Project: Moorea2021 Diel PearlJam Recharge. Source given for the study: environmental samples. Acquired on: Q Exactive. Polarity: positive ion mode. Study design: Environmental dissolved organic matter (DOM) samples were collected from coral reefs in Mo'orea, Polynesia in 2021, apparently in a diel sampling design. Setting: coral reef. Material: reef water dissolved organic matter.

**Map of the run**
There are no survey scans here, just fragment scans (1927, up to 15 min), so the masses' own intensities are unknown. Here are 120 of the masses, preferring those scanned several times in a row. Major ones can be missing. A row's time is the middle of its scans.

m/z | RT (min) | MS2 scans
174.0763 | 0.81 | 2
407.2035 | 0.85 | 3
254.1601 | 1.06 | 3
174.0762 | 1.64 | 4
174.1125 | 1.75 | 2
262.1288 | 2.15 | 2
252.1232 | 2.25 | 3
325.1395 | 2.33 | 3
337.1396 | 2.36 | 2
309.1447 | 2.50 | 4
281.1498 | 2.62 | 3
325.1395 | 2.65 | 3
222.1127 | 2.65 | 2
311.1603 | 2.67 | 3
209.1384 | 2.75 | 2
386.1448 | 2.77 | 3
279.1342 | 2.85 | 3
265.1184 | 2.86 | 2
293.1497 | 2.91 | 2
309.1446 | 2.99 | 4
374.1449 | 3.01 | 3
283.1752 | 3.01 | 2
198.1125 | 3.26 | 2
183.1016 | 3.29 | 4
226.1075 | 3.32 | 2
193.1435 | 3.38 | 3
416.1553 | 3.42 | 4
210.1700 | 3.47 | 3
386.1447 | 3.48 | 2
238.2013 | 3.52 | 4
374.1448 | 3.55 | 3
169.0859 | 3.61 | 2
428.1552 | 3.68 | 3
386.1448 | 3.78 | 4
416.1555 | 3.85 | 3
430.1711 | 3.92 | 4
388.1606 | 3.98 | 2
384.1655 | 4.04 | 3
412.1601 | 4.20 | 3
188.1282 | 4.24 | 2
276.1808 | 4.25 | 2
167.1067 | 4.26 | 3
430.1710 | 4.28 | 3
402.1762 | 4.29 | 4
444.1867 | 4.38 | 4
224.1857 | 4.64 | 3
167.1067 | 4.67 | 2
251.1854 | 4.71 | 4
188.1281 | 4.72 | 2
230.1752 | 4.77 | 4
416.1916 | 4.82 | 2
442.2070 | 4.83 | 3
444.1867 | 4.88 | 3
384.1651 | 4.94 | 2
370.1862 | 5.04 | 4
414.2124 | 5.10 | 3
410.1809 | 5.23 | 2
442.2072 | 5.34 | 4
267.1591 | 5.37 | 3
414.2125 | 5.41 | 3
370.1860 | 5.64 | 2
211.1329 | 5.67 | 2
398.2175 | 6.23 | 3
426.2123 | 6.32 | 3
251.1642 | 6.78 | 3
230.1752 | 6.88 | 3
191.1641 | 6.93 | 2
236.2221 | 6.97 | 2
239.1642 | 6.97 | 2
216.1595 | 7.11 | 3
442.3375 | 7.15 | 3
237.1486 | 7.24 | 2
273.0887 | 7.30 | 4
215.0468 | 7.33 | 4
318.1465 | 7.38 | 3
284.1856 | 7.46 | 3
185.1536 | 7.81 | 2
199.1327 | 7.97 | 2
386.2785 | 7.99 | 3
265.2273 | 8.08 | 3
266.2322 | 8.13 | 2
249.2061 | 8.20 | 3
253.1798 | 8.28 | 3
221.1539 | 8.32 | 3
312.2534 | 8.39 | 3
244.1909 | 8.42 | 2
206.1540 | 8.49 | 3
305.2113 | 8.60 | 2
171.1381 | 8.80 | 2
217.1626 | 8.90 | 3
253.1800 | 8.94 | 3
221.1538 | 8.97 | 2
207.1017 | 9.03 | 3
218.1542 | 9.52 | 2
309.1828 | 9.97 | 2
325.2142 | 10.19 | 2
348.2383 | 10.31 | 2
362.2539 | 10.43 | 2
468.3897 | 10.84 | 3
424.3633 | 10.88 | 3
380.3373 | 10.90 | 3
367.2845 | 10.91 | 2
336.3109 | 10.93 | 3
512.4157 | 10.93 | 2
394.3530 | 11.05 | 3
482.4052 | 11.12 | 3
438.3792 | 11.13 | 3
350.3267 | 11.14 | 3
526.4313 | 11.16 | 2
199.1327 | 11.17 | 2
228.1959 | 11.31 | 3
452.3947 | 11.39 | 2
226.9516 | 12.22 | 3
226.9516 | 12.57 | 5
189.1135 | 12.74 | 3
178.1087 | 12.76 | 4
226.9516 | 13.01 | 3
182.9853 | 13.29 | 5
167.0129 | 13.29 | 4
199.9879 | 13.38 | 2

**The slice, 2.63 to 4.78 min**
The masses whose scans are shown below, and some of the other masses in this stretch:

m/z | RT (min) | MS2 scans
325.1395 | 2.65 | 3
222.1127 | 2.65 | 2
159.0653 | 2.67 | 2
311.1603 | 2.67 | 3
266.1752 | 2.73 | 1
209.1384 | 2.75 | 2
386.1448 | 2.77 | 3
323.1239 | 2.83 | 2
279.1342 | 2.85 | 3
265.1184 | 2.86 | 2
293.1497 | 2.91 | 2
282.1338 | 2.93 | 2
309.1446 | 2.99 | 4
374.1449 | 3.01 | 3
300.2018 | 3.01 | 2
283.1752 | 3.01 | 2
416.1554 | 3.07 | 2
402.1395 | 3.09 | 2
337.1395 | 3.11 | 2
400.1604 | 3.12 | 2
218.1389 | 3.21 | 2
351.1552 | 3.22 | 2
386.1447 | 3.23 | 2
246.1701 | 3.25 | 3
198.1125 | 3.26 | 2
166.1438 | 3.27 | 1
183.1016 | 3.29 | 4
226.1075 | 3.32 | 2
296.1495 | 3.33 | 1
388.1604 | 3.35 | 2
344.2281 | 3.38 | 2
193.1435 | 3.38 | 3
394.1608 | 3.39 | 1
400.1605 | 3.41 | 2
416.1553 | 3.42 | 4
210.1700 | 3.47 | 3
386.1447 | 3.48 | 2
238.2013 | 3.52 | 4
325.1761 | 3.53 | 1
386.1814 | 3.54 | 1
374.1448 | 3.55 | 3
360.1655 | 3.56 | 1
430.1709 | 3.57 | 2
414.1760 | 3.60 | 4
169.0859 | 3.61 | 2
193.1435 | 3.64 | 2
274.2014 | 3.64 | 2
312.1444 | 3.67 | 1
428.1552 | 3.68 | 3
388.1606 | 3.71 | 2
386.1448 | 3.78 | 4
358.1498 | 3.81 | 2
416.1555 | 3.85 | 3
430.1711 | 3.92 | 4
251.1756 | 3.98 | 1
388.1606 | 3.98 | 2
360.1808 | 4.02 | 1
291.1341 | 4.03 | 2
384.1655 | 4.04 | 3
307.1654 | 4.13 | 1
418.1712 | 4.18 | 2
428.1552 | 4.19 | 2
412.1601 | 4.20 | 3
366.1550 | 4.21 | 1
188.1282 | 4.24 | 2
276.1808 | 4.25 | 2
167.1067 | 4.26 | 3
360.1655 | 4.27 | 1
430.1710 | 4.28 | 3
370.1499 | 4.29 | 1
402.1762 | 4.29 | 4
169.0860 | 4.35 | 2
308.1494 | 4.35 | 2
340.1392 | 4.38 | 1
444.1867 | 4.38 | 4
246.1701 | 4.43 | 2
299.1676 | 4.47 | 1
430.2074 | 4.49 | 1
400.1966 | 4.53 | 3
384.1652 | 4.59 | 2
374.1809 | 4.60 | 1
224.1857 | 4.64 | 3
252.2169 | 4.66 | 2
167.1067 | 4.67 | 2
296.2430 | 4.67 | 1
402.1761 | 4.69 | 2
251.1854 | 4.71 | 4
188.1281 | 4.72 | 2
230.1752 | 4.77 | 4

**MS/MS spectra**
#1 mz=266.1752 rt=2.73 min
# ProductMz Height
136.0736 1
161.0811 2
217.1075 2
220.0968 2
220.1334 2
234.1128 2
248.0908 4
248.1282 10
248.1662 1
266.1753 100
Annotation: Ion formula probably C15H24NO3+. This scan alone may not settle the call.

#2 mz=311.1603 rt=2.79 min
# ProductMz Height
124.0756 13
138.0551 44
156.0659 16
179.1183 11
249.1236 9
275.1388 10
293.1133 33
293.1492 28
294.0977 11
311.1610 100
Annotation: C15H23N2O5+; most likely C15H22N2O5 as [M+H]+. No structure assigned.
Fragment ions: 124.0756: C7H10NO+ | 138.0551: C7H8NO2+ | 156.0659: C7H10NO3+ | 179.1183: C10H15N2O+ | 249.1236: C13H17N2O3+ | 275.1388: C15H19N2O3+ | 293.1492: C15H21N2O4+ | 311.1610: C15H23N2O5+ (precursor)

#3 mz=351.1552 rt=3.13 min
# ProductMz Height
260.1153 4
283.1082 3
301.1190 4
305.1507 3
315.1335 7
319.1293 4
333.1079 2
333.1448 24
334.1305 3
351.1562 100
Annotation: Ion formula probably C17H23N2O6+. This scan alone may not settle the call.
Fragment ions: 260.1153: C14H16N2O3+• | 283.1082: C16H15N2O3+ | 301.1190: C16H17N2O4+ | 305.1507: C16H21N2O4+ | 315.1335: C17H19N2O4+ | 319.1293: C16H19N2O5+ | 333.1448: C17H21N2O5+ | 351.1562: C17H23N2O6+ (precursor)

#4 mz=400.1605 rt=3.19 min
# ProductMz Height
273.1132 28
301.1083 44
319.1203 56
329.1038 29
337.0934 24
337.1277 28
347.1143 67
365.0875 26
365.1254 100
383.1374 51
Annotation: C18H26NO9+; most likely C18H22O9 as [M+NH4]+. No structure assigned.

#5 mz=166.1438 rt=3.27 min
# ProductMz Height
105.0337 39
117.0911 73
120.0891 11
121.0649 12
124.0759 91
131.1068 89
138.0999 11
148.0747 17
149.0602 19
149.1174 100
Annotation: C7H20NO3+; most likely C7H16O3 as [M+NH4]+. No structure assigned.
Fragment ions: 117.0911: C6H13O2+ | 131.1068: C7H15O2+ | 149.1174: C7H17O3+

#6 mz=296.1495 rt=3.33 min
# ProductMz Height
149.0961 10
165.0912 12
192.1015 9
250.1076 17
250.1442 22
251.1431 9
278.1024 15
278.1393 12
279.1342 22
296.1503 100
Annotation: Ion formula C15H22NO5+; adduct and structure open.
Fragment ions: 149.0961: C10H13O+ | 165.0912: C10H13O2+ | 192.1015: C11H14NO2+ | 250.1076: C13H16NO4+ | 250.1442: C14H20NO3+ | 278.1393: C15H20NO4+ | 296.1503: C15H22NO5+ (precursor)

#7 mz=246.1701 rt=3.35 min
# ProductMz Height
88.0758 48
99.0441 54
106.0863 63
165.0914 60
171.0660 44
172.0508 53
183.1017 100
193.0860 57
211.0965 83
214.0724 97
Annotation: Ion formula probably C12H24NO4+.
Fragment ions: 99.0441: C5H7O2+ | 165.0914: C10H13O2+ | 183.1017: C10H15O3+

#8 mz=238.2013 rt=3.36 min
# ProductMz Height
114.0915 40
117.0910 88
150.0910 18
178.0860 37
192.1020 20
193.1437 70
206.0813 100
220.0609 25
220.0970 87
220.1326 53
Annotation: Ion formula probably C11H28NO4+. This scan alone may not settle the call.

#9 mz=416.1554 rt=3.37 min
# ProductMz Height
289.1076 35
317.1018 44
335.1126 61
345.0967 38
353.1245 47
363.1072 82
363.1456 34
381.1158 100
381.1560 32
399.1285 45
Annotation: Ion formula C18H26NO10+; adduct and structure open.
Fragment ions: 289.1076: C16H17O5+ | 317.1018: C17H17O6+ | 335.1126: C17H19O7+ | 345.0967: C18H17O7+ | 353.1245: C17H21O8+ | 363.1072: C18H19O8+ | 399.1285: C18H23O10+

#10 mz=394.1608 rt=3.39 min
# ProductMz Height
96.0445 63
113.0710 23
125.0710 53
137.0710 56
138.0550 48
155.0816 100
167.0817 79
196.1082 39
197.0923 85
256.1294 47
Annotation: Ion formula probably C18H24N3O7+.
Fragment ions: 96.0445: C5H6NO+ | 113.0710: C5H9N2O+ | 125.0710: C6H9N2O+ | 137.0710: C7H9N2O+ | 138.0550: C7H8NO2+ | 155.0816: C7H11N2O2+ | 167.0817: C8H11N2O2+ | 196.1082: C9H14N3O2+ | 197.0923: C9H13N2O3+ | 256.1294: C11H18N3O4+

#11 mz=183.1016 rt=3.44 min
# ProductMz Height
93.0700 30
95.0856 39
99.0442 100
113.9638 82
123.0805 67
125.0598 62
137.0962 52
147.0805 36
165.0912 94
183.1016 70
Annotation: C10H15O3+; most likely C10H14O3 as [M+H]+. No structure assigned.
Fragment ions: 93.0700: C7H9+ | 95.0856: C7H11+ | 99.0442: C5H7O2+ | 123.0805: C8H11O+ | 125.0598: C7H9O2+ | 137.0962: C9H13O+ | 147.0805: C10H11O+ | 165.0912: C10H13O2+ | 183.1016: C10H15O3+ (precursor)

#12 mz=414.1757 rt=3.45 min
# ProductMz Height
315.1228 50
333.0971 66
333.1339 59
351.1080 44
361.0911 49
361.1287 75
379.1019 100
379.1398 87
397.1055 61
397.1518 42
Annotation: C19H28NO9+; most likely C19H24O9 as [M+NH4]+. No structure assigned.
Fragment ions: 315.1228: C18H19O5+ | 333.0971: C17H17O7+ | 333.1339: C18H21O6+ | 351.1080: C17H19O8+ | 361.1287: C19H21O7+ | 379.1398: C19H23O8+

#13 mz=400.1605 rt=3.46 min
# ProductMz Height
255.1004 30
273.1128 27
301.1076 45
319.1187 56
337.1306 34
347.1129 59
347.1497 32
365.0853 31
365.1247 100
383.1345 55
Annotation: C18H26NO9+; most likely C18H22O9 as [M+NH4]+. No structure assigned.
Fragment ions: 273.1128: C16H17O4+ | 301.1076: C17H17O5+ | 319.1187: C17H19O6+ | 347.1129: C18H19O7+ | 383.1345: C18H23O9+

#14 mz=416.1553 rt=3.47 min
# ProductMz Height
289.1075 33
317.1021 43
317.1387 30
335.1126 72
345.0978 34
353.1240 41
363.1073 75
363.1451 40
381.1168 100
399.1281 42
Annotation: C18H26NO10+; most likely C18H22O10 as [M+NH4]+. No structure assigned.
Fragment ions: 289.1075: C16H17O5+ | 317.1021: C17H17O6+ | 335.1126: C17H19O7+ | 345.0978: C18H17O7+ | 353.1240: C17H21O8+ | 363.1073: C18H19O8+ | 399.1281: C18H23O10+

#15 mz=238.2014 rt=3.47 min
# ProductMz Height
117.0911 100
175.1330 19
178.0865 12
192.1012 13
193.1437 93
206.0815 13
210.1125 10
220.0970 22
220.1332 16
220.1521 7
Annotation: C11H28NO4+; most likely C11H24O4 as [M+NH4]+. No structure assigned.
Fragment ions: 117.0911: C6H13O2+ | 175.1330: C9H19O3+ | 193.1437: C9H21O4+

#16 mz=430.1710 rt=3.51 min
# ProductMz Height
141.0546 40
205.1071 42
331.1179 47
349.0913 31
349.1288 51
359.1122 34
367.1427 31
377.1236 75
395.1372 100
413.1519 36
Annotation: C19H28NO10+; most likely C19H24O10 as [M+NH4]+. No structure assigned.
Fragment ions: 141.0546: C7H9O3+ | 205.1071: C9H17O5+ | 331.1179: C18H19O6+ | 349.0913: C17H17O8+ | 349.1288: C18H21O7+ | 359.1122: C19H19O7+ | 377.1236: C19H21O8+

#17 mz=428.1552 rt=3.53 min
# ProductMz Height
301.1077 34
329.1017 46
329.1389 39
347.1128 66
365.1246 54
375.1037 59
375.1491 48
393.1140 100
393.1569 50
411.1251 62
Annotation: C19H26NO10+; most likely C19H22O10 as [M+NH4]+. No structure assigned.
Fragment ions: 301.1077: C17H17O5+ | 329.1017: C18H17O6+ | 347.1128: C18H19O7+ | 365.1246: C18H21O8+

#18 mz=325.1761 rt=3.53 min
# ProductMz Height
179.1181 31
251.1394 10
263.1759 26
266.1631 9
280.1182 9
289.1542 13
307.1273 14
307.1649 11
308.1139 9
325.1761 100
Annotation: Ion formula C16H25N2O5+; adduct and structure open.
Fragment ions: 179.1181: C10H15N2O+ | 251.1394: C13H19N2O3+ | 263.1759: C15H23N2O2+ | 266.1631: C14H22N2O3+• | 280.1182: C14H18NO5+ | 289.1542: C16H21N2O3+ | 307.1649: C16H23N2O4+ | 325.1761: C16H25N2O5+ (precursor)

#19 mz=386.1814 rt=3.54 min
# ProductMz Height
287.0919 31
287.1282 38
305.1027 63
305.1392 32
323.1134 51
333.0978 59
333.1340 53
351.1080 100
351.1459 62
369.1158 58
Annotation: C18H28NO8+; most likely C18H24O8 as [M+NH4]+. No structure assigned.
Fragment ions: 287.0919: C16H15O5+ | 287.1282: C17H19O4+ | 305.1027: C16H17O6+ | 305.1392: C17H21O5+ | 323.1134: C16H19O7+ | 333.1340: C18H21O6+

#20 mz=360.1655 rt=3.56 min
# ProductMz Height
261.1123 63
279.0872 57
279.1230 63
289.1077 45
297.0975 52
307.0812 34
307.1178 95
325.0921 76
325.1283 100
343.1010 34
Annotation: C16H26NO8+; most likely C16H22O8 as [M+NH4]+. No structure assigned.
Fragment ions: 261.1123: C15H17O4+ | 279.0872: C14H15O6+ | 279.1230: C15H19O5+ | 289.1077: C16H17O5+ | 297.0975: C14H17O7+ | 307.1178: C16H19O6+ | 325.1283: C16H21O7+

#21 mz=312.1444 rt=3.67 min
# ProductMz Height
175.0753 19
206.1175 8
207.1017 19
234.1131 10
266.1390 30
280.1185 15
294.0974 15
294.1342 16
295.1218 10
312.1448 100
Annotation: C15H22NO6+; most likely C15H21NO6 as [M+H]+. No structure assigned.
Ranked candidates for C15H21NO6 [M+H]+: Domoic acid, CC(=CC=CC(C)C(=O)O)C1CNC(C(=O)O)C1CC(=O)O, p=0.16 | none of these, p=0.84
Fragment ions: 175.0753: C11H11O2+ | 206.1175: C12H16NO2+ | 207.1017: C12H15O3+ | 234.1131: C13H16NO3+ | 266.1390: C14H20NO4+ | 280.1185: C14H18NO5+ | 294.1342: C15H20NO5+ | 312.1448: C15H22NO6+ (precursor)

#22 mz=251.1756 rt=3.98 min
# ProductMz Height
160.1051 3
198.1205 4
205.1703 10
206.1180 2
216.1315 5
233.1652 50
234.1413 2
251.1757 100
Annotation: C14H23N2O2+; most likely C14H22N2O2 as [M+H]+. No structure assigned.
Fragment ions: 205.1703: C13H21N2+ | 233.1652: C14H21N2O+ | 251.1757: C14H23N2O2+ (precursor)

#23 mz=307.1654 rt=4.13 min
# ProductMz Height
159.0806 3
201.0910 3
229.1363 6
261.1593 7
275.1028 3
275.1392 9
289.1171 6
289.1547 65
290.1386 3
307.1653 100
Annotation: C16H23N2O4+; most likely C16H22N2O4 as [M+H]+. No structure assigned.
Fragment ions: 159.0806: C11H11O+ | 201.0910: C13H13O2+ | 261.1593: C15H21N2O2+ | 275.1392: C15H19N2O3+ | 289.1547: C16H21N2O3+ | 290.1386: C16H20NO4+ | 307.1653: C16H23N2O4+ (precursor)

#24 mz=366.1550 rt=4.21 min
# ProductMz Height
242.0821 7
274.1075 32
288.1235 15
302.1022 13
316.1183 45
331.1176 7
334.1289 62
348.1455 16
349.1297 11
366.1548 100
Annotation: Ion formula C18H24NO7+; adduct and structure open.
Fragment ions: 274.1075: C15H16NO4+ | 288.1235: C16H18NO4+ | 302.1022: C16H16NO5+ | 316.1183: C17H18NO5+ | 331.1176: C18H19O6+ | 334.1289: C17H20NO6+ | 348.1455: C18H22NO6+ | 366.1548: C18H24NO7+ (precursor)

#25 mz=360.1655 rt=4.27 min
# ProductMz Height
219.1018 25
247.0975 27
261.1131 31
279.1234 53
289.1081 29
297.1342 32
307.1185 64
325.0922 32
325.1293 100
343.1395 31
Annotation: C16H26NO8+; most likely C16H22O8 as [M+NH4]+. No structure assigned.
Fragment ions: 219.1018: C13H15O3+ | 247.0975: C14H15O4+ | 261.1131: C15H17O4+ | 279.1234: C15H19O5+ | 289.1081: C16H17O5+ | 297.1342: C15H21O6+ | 307.1185: C16H19O6+ | 325.1293: C16H21O7+ | 343.1395: C16H23O8+

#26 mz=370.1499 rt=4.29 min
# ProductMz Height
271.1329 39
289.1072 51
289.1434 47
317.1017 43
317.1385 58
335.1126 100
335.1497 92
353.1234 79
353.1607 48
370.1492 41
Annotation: Ion formula C17H24NO8+; adduct and structure open.
Fragment ions: 289.1072: C16H17O5+ | 317.1017: C17H17O6+ | 335.1126: C17H19O7+ | 353.1234: C17H21O8+ | 370.1492: C17H24NO8+ (precursor)

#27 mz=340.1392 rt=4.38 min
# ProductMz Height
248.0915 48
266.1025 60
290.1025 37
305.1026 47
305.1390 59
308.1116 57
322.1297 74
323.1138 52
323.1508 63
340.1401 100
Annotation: Ion formula C16H22NO7+; adduct and structure open.
Fragment ions: 248.0915: C13H14NO4+ | 266.1025: C13H16NO5+ | 290.1025: C15H16NO5+ | 305.1026: C16H17O6+ | 322.1297: C16H20NO6+ | 323.1138: C16H19O7+ | 340.1401: C16H22NO7+ (precursor)

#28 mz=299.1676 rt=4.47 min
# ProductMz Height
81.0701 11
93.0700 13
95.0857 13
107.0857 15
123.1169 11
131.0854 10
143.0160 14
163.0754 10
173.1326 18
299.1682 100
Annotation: Ion formula probably C16H27O3S+. This scan alone may not settle the call.
Fragment ions: 81.0701: C6H9+ | 93.0700: C7H9+ | 95.0857: C7H11+ | 107.0857: C8H11+ | 123.1169: C9H15+ | 131.0854: C10H11+ | 143.0160: C6H7O2S+ | 163.0754: C10H11O2+ | 173.1326: C13H17+ | 299.1682: C16H27O3S+ (precursor)

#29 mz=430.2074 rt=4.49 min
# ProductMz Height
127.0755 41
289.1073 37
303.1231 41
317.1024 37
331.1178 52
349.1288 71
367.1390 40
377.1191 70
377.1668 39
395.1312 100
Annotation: Reads as metal adduct ion.

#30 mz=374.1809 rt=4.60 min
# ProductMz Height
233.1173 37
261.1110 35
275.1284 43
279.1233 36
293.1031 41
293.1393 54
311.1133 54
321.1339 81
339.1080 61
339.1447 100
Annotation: C17H28NO8+; most likely C17H24O8 as [M+NH4]+. No structure assigned.
Fragment ions: 233.1173: C14H17O3+ | 275.1284: C16H19O4+ | 279.1233: C15H19O5+ | 293.1031: C15H17O6+ | 293.1393: C16H21O5+ | 311.1133: C15H19O7+ | 321.1339: C17H21O6+ | 339.1447: C17H23O7+

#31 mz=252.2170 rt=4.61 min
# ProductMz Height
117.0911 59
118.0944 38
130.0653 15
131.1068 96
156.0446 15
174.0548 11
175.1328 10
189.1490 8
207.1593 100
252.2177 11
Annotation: C12H30NO4+; most likely C12H26O4 as [M+NH4]+. No structure assigned.
Fragment ions: 117.0911: C6H13O2+ | 131.1068: C7H15O2+ | 175.1328: C9H19O3+ | 189.1490: C10H21O3+ | 207.1593: C10H23O4+ | 252.2177: C12H30NO4+ (precursor)

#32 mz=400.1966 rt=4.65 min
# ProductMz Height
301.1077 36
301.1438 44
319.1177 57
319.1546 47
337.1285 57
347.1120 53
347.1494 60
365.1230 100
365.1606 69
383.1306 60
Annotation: C19H30NO8+; most likely C19H26O8 as [M+NH4]+. No structure assigned.
Fragment ions: 301.1077: C17H17O5+ | 301.1438: C18H21O4+ | 319.1177: C17H19O6+ | 319.1546: C18H23O5+ | 337.1285: C17H21O7+ | 347.1494: C19H23O6+ | 365.1606: C19H25O7+

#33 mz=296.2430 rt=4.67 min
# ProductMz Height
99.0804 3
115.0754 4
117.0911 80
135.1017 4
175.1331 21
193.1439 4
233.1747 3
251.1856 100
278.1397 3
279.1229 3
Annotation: Tentatively CCOCC(C)OCC(C)OCC(C)OCC(C)O (C14H30O5, [M+NH4]+).
Ranked candidates for C14H30O5 [M+NH4]+: CCOCC(C)OCC(C)OCC(C)OCC(C)O, p=0.62 | 2-[2-[2-(2-ethoxypropoxy)propoxy]propoxy]propan-1-ol, CCOC(C)COC(C)COC(C)COC(C)CO, p=0.06 | none of these, p=0.32
Fragment ions: 117.0911: C6H13O2+ | 135.1017: C6H15O3+ | 251.1856: C12H27O5+

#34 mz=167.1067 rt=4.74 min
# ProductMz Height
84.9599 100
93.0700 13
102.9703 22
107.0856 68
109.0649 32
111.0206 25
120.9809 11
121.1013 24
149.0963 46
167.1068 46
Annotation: Ion formula C10H15O2+; adduct and structure open.
Fragment ions: 93.0700: C7H9+ | 107.0856: C8H11+ | 109.0649: C7H9O+ | 121.1013: C9H13+ | 149.0963: C10H13O+ | 167.1068: C10H15O2+ (precursor)

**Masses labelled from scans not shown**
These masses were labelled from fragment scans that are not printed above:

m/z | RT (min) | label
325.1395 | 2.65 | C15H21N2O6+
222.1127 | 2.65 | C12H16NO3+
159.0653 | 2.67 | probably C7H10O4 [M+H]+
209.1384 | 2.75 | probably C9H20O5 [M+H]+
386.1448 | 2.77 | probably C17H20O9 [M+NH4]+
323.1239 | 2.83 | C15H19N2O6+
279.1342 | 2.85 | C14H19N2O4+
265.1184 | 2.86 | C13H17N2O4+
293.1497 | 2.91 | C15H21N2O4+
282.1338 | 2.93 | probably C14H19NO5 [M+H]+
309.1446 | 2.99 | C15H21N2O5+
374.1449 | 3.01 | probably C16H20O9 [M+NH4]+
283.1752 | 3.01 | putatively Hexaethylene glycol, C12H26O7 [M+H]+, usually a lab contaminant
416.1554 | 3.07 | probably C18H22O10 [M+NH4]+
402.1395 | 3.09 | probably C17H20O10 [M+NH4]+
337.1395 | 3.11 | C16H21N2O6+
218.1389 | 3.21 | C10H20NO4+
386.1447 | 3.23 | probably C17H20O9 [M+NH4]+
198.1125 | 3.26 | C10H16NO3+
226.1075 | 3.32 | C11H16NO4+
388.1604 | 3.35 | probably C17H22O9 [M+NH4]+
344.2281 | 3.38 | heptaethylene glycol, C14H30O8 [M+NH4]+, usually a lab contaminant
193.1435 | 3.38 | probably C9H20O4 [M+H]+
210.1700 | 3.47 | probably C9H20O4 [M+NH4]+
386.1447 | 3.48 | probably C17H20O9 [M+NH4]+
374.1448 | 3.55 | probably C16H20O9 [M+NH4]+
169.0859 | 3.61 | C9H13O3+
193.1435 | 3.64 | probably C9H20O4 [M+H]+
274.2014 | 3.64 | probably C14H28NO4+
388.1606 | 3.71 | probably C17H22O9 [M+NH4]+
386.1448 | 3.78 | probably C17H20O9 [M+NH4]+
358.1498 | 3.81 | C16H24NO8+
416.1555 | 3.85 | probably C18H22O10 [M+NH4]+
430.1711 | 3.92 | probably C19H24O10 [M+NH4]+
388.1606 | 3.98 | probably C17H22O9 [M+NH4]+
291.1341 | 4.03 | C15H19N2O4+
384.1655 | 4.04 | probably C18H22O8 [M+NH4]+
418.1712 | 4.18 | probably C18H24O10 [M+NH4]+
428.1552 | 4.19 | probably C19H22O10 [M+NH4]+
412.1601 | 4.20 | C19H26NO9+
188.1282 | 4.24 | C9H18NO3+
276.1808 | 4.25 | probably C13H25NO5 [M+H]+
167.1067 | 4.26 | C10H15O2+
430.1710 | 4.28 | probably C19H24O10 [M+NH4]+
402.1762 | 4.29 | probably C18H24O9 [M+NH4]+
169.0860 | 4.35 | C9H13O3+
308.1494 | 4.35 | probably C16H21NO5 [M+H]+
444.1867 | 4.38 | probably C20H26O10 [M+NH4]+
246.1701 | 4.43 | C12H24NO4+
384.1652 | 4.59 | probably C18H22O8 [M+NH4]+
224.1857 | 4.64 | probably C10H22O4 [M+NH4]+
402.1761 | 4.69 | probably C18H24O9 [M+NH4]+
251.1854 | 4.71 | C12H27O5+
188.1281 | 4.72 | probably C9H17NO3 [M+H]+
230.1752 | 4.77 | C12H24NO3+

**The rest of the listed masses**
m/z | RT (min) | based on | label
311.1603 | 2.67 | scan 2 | probably C15H22N2O5 [M+H]+
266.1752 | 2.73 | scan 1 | tentatively C15H24NO3+
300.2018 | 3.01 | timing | probably [M+NH4]+ of the molecule that gives 283.1752 (putatively Hexaethylene glycol), usually a lab contaminant
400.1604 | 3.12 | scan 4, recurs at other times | probably C18H22O9 [M+NH4]+ (perhaps background, or a peak's tail)
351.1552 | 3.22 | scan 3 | tentatively C17H23N2O6+
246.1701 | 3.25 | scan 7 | tentatively C12H24NO4+
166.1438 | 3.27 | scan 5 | probably C7H16O3 [M+NH4]+
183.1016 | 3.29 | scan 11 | probably C10H14O3 [M+H]+
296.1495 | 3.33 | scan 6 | C15H22NO5+
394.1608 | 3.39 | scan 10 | tentatively C18H24N3O7+
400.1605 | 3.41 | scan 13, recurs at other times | probably C18H22O9 [M+NH4]+ (perhaps background, or a peak's tail)
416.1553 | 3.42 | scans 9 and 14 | probably C18H22O10 [M+NH4]+
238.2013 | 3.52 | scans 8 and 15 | probably C11H24O4 [M+NH4]+
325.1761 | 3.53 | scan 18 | C16H25N2O5+
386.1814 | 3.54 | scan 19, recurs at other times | probably C18H24O8 [M+NH4]+ (perhaps background, or a peak's tail)
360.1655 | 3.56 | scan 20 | probably C16H22O8 [M+NH4]+
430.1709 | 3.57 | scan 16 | probably C19H24O10 [M+NH4]+
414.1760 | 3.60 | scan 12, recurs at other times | probably C19H24O9 [M+NH4]+ (perhaps background, or a peak's tail)
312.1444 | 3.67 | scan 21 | probably C15H21NO6 [M+H]+
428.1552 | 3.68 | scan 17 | probably C19H22O10 [M+NH4]+
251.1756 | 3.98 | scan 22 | probably C14H22N2O2 [M+H]+
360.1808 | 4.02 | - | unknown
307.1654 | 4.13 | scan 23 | probably C16H22N2O4 [M+H]+
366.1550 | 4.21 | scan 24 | C18H24NO7+
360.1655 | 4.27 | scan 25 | probably C16H22O8 [M+NH4]+
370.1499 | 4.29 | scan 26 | C17H24NO8+
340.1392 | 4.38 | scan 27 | C16H22NO7+
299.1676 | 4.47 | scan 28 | tentatively C16H27O3S+
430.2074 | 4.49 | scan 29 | probably a metal adduct ion
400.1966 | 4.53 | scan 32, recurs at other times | probably C19H26O8 [M+NH4]+ (perhaps background, or a peak's tail)
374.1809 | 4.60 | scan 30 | probably C17H24O8 [M+NH4]+
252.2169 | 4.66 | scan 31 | probably C12H26O4 [M+NH4]+
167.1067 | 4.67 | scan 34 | C10H15O2+
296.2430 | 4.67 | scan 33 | tentatively CCOCC(C)OCC(C)OCC(C)OCC(C)O, C14H30O5 [M+NH4]+, usually a lab contaminant

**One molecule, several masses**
- At 3.01 min, 2 masses probably come from one molecule, putatively Hexaethylene glycol (C12H26O7), usually a lab contaminant: 283.1752 [M+H]+ and 300.2018 [M+NH4]+.